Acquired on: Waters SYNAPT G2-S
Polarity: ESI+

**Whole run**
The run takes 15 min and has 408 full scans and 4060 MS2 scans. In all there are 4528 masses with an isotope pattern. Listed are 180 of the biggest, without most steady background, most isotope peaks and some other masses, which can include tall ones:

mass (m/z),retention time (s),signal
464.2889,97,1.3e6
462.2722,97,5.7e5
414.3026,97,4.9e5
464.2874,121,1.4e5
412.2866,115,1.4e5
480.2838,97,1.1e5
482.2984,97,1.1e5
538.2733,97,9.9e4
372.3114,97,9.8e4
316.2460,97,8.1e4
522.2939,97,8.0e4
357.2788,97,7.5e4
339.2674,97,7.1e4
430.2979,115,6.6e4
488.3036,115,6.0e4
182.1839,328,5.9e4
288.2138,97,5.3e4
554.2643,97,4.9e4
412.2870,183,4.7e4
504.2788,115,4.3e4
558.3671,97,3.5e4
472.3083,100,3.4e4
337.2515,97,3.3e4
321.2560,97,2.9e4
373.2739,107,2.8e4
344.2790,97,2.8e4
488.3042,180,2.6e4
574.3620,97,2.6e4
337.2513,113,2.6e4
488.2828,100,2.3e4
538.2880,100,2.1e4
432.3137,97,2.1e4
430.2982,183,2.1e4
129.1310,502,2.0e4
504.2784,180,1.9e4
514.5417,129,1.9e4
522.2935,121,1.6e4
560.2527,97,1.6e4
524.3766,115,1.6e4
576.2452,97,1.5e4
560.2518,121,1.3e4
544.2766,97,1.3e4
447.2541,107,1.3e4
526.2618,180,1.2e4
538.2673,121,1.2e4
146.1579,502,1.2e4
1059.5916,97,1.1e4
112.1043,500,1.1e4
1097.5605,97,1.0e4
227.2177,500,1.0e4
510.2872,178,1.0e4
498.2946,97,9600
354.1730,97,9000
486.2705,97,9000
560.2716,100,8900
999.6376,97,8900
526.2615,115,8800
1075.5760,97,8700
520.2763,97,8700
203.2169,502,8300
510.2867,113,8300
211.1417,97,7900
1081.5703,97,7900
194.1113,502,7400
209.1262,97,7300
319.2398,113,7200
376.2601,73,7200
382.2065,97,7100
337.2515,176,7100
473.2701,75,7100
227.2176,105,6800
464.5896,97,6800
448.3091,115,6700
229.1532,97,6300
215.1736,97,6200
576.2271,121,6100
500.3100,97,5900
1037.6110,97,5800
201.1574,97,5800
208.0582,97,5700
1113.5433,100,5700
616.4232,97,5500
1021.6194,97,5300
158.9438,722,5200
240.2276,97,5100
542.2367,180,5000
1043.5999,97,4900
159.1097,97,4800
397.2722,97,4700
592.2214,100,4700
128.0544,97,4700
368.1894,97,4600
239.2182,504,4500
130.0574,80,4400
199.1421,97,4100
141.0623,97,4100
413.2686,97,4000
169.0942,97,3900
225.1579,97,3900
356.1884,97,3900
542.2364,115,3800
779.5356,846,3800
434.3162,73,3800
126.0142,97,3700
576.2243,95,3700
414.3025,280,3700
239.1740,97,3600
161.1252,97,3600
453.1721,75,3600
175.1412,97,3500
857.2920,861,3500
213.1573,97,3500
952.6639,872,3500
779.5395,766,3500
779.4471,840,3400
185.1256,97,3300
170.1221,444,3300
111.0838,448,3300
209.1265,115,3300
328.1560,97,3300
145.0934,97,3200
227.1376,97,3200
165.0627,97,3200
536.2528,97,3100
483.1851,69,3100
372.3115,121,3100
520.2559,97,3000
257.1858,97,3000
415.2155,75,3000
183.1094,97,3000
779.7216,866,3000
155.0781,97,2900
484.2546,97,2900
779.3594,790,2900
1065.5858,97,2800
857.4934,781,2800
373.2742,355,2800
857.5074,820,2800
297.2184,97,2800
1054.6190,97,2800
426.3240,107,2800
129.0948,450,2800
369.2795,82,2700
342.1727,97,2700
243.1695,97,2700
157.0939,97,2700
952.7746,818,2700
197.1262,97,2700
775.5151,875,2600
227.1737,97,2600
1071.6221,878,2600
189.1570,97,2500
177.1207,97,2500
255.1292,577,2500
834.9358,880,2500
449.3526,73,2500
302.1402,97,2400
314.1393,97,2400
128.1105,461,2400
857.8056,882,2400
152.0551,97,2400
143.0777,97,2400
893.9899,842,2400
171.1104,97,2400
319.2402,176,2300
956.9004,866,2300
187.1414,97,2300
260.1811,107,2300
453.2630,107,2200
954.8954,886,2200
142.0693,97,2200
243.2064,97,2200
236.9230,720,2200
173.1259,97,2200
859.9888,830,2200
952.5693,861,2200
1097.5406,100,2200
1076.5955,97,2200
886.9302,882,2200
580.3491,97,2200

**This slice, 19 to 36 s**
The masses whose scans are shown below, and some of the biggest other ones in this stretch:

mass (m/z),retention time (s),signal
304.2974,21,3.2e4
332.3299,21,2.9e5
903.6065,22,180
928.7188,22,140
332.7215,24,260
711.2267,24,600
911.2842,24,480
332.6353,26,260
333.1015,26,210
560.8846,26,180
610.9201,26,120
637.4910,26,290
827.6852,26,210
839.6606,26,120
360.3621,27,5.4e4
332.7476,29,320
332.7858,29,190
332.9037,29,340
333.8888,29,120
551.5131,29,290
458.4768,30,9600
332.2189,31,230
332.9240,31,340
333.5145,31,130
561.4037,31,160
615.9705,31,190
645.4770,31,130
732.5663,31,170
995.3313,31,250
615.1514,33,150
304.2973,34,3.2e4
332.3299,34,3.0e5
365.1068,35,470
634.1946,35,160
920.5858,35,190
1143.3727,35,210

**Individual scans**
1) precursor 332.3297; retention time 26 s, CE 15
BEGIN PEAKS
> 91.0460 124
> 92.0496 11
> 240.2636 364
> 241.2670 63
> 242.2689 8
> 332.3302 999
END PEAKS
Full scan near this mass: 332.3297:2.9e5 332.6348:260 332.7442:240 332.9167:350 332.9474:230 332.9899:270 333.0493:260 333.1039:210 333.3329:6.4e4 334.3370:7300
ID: Composition C23H42N+; not identified further. This scan alone may not settle the call.

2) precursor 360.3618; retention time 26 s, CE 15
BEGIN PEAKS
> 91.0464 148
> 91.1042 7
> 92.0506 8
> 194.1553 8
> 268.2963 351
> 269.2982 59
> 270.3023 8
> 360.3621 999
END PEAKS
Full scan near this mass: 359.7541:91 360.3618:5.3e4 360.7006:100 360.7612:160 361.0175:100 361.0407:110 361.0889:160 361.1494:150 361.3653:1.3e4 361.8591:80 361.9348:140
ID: Tentatively Cetalkonium, CCCCCCCCCCCCCCCC[N+](C)(C)Cc1ccccc1 or a related isomer (C25H46N, [M]+).
Peak formulas, by exact mass: 268.2963 C18H38N+ (C7H8 lost); 360.3621 C25H46N+ precursor

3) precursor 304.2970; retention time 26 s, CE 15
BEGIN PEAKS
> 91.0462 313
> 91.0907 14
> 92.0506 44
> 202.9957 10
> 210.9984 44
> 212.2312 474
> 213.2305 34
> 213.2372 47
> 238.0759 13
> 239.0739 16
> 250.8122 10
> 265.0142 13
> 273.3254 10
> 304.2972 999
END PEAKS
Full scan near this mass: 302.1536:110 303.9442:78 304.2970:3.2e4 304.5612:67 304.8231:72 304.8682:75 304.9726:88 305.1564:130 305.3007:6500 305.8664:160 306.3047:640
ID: Composition C21H38N+; not identified further.

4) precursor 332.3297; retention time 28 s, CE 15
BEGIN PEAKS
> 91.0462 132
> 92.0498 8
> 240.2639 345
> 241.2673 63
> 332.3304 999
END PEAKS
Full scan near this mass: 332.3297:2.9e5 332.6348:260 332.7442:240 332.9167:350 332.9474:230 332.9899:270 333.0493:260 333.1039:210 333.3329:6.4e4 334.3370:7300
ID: Composition C23H42N+; not identified further. This scan alone may not settle the call.

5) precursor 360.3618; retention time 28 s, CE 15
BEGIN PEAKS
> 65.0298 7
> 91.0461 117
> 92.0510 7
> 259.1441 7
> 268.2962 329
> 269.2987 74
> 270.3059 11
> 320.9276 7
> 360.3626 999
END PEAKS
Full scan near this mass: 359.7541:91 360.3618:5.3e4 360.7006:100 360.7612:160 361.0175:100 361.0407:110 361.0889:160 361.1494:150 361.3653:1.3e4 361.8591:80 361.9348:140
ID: Tentatively Cetalkonium, CCCCCCCCCCCCCCCC[N+](C)(C)Cc1ccccc1 or a related isomer (C25H46N, [M]+).
Peak formulas, by exact mass: 268.2962 C18H38N+ (C7H8 lost); 360.3626 C25H46N+ precursor

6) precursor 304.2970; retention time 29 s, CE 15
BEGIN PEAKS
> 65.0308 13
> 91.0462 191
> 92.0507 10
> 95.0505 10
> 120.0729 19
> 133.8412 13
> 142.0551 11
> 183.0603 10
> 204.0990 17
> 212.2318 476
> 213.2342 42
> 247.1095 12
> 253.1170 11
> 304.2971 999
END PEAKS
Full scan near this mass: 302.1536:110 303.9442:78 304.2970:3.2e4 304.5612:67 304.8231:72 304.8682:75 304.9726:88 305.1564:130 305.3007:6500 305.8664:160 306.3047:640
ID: Composition C21H38N+; not identified further.

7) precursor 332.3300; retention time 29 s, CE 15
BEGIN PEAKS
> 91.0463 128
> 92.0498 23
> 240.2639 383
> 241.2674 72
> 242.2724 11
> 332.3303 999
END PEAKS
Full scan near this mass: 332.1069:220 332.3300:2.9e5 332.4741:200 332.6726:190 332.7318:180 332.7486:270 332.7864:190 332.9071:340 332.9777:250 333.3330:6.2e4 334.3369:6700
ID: Composition C23H42N+; not identified further. This scan alone may not settle the call.

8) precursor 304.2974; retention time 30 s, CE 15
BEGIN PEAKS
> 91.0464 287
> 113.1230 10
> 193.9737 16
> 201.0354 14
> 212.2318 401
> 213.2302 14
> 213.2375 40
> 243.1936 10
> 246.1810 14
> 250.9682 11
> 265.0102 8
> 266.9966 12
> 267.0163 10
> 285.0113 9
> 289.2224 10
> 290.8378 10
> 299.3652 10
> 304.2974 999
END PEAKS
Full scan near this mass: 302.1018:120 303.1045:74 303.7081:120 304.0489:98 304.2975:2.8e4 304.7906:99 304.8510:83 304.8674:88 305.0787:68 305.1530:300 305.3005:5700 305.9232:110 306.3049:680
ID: Composition C21H38N+; not identified further. This scan alone may not settle the call.

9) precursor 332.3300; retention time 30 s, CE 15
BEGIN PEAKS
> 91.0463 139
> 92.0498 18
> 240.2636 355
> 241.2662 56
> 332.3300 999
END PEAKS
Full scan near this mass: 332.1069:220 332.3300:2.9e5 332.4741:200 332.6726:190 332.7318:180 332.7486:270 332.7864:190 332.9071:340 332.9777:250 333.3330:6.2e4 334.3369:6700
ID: Composition C23H42N+; not identified further. This scan alone may not settle the call.

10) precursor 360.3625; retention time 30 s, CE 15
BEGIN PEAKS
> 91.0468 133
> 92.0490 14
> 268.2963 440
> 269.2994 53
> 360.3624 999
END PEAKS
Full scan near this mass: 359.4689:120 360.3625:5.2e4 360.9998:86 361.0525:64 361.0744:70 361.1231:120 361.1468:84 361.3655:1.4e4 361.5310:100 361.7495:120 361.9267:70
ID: Tentatively Cetalkonium, CCCCCCCCCCCCCCCC[N+](C)(C)Cc1ccccc1 or a related isomer (C25H46N, [M]+).
Peak formulas, by exact mass: 268.2963 C18H38N+ (C7H8 lost); 360.3624 C25H46N+ precursor

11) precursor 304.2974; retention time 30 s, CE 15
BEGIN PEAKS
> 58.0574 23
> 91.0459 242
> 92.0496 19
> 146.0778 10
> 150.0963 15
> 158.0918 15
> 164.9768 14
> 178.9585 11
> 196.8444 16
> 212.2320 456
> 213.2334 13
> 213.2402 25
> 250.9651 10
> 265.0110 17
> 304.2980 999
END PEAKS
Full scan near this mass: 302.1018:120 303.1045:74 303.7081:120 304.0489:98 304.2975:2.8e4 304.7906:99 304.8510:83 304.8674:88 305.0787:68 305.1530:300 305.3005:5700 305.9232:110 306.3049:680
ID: Composition C21H38N+; not identified further. This scan alone may not settle the call.

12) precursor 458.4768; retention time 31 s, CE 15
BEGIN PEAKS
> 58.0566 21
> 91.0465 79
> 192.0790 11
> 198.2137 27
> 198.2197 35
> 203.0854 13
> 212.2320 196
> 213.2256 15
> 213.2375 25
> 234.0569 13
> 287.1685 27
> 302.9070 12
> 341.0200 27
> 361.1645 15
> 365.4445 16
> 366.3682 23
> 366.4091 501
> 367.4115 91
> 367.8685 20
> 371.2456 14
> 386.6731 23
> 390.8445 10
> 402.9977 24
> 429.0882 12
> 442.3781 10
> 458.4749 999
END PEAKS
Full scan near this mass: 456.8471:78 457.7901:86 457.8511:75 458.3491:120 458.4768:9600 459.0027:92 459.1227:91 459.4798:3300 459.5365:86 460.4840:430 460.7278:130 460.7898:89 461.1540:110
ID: Ion formula probably C32H60N+. This scan alone may not settle the call.
Candidates for C32H60N [M]+, with the chance of each: 47% benzyl-didodecyl-methylazanium, CCCCCCCCCCCC[N+](C)(CCCCCCCCCCCC)Cc1ccccc1; 53% not listed
Peak formulas, by exact mass: 198.2197 C13H28N+; 366.4091 C25H52N+ (C7H8 lost); 458.4749 C32H60N+ precursor

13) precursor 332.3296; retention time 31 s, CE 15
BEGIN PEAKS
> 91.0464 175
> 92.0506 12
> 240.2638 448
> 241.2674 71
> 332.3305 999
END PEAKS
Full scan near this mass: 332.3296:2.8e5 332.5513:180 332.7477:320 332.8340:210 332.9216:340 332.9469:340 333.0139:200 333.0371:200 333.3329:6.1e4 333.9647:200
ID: Composition C23H42N+; not identified further. This scan alone may not settle the call.

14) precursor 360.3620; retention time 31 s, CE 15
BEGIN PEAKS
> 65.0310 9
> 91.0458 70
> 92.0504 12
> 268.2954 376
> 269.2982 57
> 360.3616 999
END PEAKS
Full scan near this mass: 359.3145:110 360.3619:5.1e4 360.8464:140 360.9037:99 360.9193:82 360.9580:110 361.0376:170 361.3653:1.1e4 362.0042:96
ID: Composition C25H46N+; not identified further. This scan alone may not settle the call.

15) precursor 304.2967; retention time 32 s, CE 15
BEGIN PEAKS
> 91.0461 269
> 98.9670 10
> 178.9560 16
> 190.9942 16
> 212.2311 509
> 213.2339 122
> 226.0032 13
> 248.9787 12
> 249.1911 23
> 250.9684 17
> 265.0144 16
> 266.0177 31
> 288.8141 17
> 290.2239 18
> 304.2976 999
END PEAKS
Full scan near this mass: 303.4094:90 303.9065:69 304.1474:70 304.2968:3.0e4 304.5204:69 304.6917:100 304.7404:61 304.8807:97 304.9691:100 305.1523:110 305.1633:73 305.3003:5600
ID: Composition C21H38N+; not identified further. This scan alone may not settle the call.

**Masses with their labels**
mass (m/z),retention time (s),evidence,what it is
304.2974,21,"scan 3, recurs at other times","probably C21H38N+ (perhaps background, or a peak's tail)"
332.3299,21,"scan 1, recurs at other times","probably C23H42N+ (perhaps background, or a peak's tail)"
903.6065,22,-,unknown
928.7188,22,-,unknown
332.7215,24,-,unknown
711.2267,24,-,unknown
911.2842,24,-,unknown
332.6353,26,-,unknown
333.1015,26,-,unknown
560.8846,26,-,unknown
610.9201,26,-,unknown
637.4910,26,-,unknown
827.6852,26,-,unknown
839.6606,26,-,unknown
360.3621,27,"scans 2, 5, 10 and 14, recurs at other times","tentatively Cetalkonium or an isomer, C25H46N [M]+, usually a lab contaminant (perhaps background, or a peak's tail)"
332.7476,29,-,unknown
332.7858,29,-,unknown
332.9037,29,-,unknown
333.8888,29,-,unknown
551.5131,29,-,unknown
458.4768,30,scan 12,tentatively C32H60N+
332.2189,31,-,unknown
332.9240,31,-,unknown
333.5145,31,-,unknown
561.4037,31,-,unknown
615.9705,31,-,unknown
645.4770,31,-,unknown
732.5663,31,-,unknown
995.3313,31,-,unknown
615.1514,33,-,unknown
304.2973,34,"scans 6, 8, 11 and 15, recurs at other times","probably C21H38N+ (perhaps background, or a peak's tail)"
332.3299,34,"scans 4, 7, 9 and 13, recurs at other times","probably C23H42N+ (perhaps background, or a peak's tail)"
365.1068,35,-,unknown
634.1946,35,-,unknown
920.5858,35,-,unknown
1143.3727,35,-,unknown